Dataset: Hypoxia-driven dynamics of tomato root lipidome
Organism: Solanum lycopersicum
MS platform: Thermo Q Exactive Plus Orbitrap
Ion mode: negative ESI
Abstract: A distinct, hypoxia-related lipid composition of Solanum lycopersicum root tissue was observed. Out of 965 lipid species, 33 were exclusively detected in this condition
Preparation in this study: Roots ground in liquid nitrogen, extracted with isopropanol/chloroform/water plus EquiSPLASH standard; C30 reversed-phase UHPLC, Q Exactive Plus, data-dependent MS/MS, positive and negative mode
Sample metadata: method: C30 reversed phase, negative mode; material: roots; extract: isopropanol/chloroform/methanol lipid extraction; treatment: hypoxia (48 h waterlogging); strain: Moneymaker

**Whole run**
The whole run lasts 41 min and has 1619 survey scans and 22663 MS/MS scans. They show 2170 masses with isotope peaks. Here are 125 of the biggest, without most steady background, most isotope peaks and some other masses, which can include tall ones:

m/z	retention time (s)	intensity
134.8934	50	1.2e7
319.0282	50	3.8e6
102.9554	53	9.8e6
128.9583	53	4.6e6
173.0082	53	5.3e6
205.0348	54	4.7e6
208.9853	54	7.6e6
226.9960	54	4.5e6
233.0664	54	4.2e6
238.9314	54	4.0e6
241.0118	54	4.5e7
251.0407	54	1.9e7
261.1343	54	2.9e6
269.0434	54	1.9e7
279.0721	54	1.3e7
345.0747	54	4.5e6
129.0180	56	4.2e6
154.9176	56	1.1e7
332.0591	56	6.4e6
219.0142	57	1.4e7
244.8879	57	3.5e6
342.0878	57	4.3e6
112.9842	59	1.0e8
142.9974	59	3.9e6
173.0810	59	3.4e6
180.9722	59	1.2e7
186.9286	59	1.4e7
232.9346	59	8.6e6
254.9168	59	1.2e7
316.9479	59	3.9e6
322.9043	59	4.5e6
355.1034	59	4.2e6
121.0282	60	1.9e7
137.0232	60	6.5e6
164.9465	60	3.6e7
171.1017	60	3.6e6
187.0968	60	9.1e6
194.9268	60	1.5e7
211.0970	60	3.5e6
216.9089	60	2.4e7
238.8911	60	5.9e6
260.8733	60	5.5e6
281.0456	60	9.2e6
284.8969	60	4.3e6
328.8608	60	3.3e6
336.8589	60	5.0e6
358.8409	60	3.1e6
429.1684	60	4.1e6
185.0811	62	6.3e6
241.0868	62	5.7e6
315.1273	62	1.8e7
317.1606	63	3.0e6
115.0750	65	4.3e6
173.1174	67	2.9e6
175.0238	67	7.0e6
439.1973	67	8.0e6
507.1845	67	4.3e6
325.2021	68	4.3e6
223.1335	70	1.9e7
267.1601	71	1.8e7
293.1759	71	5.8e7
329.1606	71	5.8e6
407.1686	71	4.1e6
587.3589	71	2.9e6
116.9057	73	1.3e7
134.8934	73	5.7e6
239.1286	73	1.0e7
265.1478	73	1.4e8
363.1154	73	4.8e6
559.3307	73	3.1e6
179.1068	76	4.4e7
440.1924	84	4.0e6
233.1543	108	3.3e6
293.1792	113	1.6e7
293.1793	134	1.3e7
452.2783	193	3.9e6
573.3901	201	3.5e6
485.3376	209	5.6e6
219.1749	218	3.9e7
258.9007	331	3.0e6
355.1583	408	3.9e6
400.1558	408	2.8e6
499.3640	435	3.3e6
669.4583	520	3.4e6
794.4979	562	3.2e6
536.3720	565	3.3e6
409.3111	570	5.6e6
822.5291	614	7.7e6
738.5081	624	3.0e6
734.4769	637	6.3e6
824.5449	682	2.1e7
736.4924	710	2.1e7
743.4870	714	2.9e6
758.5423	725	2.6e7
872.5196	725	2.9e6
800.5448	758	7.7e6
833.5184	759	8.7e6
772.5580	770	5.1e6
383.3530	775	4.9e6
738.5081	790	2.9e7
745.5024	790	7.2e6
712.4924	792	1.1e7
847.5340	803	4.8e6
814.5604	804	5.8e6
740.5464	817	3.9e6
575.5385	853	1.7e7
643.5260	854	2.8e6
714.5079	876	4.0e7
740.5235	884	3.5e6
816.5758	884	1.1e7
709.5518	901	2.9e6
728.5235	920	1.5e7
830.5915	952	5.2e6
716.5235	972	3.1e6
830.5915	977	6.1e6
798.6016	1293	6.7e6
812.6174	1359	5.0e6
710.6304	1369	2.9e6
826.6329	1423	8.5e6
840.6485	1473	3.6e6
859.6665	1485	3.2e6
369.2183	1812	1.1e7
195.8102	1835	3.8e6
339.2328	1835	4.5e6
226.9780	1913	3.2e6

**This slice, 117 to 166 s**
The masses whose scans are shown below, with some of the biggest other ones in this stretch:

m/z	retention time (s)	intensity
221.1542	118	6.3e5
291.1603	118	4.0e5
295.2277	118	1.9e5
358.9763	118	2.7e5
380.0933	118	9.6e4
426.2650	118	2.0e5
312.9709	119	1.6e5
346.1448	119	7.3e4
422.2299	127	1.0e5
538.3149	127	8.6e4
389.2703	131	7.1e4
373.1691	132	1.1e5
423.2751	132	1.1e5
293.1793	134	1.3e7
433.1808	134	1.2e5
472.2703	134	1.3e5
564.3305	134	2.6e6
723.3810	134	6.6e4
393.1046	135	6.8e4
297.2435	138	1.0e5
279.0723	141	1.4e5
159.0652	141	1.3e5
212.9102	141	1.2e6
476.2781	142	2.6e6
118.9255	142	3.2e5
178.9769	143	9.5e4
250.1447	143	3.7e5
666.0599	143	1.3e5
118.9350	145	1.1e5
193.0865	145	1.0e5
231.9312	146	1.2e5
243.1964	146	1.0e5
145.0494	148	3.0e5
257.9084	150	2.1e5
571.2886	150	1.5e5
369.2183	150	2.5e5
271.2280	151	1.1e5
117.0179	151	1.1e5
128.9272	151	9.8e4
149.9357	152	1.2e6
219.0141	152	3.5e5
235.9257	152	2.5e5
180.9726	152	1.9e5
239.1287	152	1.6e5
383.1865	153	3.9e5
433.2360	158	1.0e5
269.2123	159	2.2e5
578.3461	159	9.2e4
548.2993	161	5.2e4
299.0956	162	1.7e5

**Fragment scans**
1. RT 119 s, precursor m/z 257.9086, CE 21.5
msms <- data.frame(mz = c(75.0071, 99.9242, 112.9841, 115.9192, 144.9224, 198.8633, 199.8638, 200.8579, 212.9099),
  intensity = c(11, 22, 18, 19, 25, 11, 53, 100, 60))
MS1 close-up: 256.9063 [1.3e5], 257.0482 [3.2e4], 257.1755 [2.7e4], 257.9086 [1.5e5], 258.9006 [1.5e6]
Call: Likely inorganic or metal-containing ion.

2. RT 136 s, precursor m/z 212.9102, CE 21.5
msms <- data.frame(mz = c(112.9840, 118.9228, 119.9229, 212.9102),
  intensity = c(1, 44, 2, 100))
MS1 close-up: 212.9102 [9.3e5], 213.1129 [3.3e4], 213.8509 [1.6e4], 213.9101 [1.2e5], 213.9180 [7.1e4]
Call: Likely inorganic or metal-containing ion.

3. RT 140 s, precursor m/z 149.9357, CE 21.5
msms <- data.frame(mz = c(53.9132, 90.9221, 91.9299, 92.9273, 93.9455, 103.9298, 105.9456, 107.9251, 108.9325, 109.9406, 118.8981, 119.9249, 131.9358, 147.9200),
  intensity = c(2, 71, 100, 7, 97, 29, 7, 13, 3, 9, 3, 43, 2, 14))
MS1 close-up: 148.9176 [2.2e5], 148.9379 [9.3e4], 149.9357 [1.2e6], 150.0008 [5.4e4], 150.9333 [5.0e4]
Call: Likely inorganic or metal-containing ion.

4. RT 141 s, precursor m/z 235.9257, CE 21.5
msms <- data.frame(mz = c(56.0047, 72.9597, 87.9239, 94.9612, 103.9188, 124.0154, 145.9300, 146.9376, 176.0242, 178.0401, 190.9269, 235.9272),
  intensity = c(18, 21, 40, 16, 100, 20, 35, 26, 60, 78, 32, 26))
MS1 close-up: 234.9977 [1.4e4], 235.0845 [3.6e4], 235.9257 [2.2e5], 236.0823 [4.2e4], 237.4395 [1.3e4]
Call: Likely inorganic or metal-containing ion.

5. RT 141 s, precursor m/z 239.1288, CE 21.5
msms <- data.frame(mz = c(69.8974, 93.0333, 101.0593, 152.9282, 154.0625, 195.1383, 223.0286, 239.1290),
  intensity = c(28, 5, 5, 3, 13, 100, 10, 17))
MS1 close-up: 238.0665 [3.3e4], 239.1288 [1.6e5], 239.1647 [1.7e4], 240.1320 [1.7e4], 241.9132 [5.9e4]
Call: Likely formula C13H20O4 ([M-H]-, ion C13H19O4-). This scan alone may not settle the call.
Assigned peaks: 239.1290: precursor | 195.1383: C12H19O2- | 154.0625: C8H10O3-•
Ranked candidates for C13H20O4 [M-H]-: CC(C)CC(=O)C1=C(O)C(CC(C)C)OC1=O, p=6% | CC(C)(C)C(=O)C1(O)OC(=O)C=C1C(C)(C)C (in silico), p=6% | none of these, p=88%

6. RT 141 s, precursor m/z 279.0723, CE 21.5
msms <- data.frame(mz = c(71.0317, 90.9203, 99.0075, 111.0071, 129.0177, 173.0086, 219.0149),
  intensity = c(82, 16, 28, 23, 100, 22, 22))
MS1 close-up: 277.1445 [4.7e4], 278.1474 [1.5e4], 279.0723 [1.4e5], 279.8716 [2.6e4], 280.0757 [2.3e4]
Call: The ion is C10H15O9-. This scan alone may not settle the call.

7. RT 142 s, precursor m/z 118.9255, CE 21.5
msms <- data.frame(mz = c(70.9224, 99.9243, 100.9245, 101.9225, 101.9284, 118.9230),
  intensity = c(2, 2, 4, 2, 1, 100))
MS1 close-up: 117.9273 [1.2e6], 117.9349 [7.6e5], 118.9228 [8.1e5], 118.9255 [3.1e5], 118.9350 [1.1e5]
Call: Likely inorganic or metal-containing ion.

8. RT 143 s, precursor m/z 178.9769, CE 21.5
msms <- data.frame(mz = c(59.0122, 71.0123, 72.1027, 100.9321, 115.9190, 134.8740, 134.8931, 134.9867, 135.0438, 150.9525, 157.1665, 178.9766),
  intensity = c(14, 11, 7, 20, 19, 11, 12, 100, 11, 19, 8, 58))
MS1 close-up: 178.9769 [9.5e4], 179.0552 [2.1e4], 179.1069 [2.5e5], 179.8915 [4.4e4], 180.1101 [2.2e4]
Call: Likely inorganic or metal-containing ion. The spectrum may be mixed.

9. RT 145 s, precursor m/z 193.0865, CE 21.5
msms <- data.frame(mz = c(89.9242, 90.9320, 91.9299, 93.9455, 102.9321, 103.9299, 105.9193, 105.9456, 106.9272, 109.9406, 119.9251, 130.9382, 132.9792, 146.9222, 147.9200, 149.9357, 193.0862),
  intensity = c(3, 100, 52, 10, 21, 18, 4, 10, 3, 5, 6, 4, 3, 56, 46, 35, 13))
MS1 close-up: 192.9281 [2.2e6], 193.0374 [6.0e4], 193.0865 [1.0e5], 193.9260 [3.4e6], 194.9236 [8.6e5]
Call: Likely inorganic or metal-containing ion. The spectrum may be mixed.

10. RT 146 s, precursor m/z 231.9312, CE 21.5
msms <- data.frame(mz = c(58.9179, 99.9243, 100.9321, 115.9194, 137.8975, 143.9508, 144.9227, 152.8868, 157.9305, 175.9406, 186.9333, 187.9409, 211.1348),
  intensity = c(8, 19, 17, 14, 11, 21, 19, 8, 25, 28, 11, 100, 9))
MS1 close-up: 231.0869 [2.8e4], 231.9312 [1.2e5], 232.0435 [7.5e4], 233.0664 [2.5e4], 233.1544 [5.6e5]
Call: Likely inorganic or metal-containing ion.

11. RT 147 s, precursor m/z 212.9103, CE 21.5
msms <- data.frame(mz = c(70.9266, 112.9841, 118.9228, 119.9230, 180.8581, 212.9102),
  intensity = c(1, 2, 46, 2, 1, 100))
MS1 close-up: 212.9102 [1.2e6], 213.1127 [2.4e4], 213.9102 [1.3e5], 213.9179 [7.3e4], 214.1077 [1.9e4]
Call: Likely inorganic or metal-containing ion.

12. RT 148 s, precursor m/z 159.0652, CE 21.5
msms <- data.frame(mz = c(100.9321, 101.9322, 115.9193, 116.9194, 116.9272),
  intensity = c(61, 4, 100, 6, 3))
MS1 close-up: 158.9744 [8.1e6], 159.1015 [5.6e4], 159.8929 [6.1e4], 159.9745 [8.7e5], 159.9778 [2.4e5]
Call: Likely inorganic or metal-containing ion. The spectrum may be mixed.

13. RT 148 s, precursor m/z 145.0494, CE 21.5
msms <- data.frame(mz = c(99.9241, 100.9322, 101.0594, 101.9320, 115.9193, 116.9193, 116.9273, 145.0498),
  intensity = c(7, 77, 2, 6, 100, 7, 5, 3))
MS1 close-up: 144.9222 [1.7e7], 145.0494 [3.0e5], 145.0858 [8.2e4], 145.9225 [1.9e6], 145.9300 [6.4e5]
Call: Likely inorganic or metal-containing ion. The spectrum may be mixed.

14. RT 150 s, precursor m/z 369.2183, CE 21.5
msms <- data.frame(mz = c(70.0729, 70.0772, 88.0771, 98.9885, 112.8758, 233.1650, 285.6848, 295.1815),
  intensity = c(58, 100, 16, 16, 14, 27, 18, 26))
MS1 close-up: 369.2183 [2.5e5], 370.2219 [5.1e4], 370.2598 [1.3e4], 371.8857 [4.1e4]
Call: Ion formula probably C22H29N2O3-. This scan alone may not settle the call. Much of the strong signal is not assigned to this ion.

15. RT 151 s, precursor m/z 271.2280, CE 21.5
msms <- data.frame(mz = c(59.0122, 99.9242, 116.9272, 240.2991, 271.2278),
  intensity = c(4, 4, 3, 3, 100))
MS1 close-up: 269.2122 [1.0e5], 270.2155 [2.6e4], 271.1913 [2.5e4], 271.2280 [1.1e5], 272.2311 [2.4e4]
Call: Ion formula probably C16H31O3-. This scan alone may not settle the call.

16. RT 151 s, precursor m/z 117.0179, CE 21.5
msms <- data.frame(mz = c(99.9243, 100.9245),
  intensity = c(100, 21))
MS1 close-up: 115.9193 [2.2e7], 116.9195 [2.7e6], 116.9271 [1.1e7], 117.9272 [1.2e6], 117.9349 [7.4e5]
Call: Likely inorganic or metal-containing ion. This scan alone may not settle the call. The spectrum may be mixed.

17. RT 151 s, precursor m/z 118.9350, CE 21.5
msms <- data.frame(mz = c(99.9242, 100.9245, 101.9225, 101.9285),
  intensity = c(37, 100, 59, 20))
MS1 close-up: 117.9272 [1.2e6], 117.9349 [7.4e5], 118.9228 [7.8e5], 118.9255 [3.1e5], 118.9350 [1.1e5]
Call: Likely inorganic or metal-containing ion. This scan alone may not settle the call. The spectrum may be mixed.

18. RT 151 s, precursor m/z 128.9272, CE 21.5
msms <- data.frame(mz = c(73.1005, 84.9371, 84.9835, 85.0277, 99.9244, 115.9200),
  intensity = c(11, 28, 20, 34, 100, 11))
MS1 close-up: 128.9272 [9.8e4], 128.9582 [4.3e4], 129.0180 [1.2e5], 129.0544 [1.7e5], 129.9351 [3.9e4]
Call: Likely inorganic or metal-containing ion. The spectrum may be mixed.

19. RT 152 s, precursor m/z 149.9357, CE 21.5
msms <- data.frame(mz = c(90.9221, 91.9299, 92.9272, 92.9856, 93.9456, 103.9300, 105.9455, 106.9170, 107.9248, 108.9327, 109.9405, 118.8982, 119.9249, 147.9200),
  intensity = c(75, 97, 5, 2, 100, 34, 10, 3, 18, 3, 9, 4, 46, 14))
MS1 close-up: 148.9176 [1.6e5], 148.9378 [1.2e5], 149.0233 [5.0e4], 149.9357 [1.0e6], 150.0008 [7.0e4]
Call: Likely inorganic or metal-containing ion.

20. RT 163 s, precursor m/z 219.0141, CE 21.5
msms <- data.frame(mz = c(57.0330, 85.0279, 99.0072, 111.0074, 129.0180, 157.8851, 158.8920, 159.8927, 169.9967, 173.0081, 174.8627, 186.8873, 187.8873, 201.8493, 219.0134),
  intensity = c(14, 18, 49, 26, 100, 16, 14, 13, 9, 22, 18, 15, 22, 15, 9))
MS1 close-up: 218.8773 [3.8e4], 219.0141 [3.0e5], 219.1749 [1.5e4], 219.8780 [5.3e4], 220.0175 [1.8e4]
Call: Ion formula probably C7H7O8-.

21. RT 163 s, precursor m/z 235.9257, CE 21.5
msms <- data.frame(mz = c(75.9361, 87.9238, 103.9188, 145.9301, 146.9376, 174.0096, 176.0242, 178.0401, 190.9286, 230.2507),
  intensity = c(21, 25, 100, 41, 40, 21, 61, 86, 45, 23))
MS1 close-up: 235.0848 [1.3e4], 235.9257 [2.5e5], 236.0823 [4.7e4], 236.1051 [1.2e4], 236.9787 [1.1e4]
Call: Likely inorganic or metal-containing ion.

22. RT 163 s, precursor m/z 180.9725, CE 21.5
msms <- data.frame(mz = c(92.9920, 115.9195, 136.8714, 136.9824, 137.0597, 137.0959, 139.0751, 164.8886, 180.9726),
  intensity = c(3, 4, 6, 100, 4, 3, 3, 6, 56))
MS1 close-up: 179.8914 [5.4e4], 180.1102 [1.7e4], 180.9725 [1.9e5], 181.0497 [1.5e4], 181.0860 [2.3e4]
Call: Likely inorganic or metal-containing ion.

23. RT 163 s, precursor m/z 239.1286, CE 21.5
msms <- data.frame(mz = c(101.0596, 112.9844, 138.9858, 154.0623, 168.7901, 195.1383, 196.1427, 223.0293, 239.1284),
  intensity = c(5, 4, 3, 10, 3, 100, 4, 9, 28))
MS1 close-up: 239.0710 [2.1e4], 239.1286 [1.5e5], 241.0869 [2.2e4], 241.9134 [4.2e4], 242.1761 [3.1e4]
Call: Likely formula C13H20O4 ([M-H]-, ion C13H19O4-). This scan alone may not settle the call.
Assigned peaks: 239.1284: precursor | 195.1383: C12H19O2-

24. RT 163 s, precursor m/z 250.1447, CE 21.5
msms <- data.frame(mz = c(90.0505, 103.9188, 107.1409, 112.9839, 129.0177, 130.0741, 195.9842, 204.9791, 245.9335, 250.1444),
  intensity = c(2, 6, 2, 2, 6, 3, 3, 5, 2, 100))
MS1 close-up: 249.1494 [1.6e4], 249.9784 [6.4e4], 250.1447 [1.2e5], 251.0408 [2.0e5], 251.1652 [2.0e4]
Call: Likely inorganic or metal-containing ion. This scan alone may not settle the call.

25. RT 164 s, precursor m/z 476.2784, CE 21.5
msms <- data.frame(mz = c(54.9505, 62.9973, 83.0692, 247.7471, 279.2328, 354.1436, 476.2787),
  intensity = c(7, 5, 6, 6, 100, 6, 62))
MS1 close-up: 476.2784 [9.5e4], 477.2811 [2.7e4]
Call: Probably LPE 18:2, C23H44NO7P, as [M-H]-.
Assigned peaks: 476.2787: precursor | 279.2328: C18H31O2-

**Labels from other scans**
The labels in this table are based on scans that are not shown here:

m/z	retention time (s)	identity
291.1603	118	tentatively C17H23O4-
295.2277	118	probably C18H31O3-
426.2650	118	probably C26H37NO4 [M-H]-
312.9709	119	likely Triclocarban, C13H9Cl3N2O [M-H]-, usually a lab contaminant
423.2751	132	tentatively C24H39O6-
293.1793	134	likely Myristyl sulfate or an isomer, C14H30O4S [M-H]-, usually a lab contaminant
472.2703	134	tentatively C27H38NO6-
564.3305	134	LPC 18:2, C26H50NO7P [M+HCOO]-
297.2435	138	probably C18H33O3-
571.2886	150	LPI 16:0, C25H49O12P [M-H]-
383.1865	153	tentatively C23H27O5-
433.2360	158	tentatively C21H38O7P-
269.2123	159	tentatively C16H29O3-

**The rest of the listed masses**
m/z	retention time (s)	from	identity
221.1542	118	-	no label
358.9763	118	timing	probably [M+HCOO]- of the molecule that gives 312.9709 (likely Triclocarban), usually a lab contaminant
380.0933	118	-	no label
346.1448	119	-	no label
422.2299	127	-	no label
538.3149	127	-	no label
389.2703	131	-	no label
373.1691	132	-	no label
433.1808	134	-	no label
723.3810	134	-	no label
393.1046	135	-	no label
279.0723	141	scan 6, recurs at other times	probably C10H15O9- (perhaps background, or a peak's tail)
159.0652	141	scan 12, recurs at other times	probably an inorganic or metal-containing ion (perhaps background, or a peak's tail)
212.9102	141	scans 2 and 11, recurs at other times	probably an inorganic or metal-containing ion (perhaps background, or a peak's tail)
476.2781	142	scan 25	likely LPE 18:2, C23H44NO7P [M-H]-
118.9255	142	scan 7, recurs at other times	probably an inorganic or metal-containing ion (perhaps background, or a peak's tail)
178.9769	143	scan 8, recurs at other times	probably an inorganic or metal-containing ion (perhaps background, or a peak's tail)
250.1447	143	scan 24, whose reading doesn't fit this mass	no label
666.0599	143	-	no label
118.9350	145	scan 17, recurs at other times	probably an inorganic or metal-containing ion (perhaps background, or a peak's tail)
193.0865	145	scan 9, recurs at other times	probably an inorganic or metal-containing ion (perhaps background, or a peak's tail)
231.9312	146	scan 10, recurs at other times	probably an inorganic or metal-containing ion (perhaps background, or a peak's tail)
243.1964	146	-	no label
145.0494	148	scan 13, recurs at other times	probably an inorganic or metal-containing ion (perhaps background, or a peak's tail)
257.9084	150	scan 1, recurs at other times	probably an inorganic or metal-containing ion (perhaps background, or a peak's tail)
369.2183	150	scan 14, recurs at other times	tentatively C22H29N2O3- (the spectrum may be mixed) (perhaps background, or a peak's tail)
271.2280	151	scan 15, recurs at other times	tentatively C16H31O3- (perhaps background, or a peak's tail)
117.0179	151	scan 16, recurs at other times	probably an inorganic or metal-containing ion (perhaps background, or a peak's tail)
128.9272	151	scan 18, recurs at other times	probably an inorganic or metal-containing ion (perhaps background, or a peak's tail)
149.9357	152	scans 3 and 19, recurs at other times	probably an inorganic or metal-containing ion (perhaps background, or a peak's tail)
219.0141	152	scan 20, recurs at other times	tentatively C7H7O8- (perhaps background, or a peak's tail)
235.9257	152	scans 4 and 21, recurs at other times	probably an inorganic or metal-containing ion (perhaps background, or a peak's tail)
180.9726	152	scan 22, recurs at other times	probably an inorganic or metal-containing ion (perhaps background, or a peak's tail)
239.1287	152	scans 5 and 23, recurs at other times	probably C13H20O4 [M-H]- (perhaps background, or a peak's tail)
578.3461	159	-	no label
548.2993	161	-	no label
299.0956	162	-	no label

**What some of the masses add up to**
- At 119 s, 2 masses probably come from one molecule, likely Triclocarban (C13H9Cl3N2O), usually a lab contaminant: 312.9709 [M-H]- and 358.9763 [M+HCOO]-.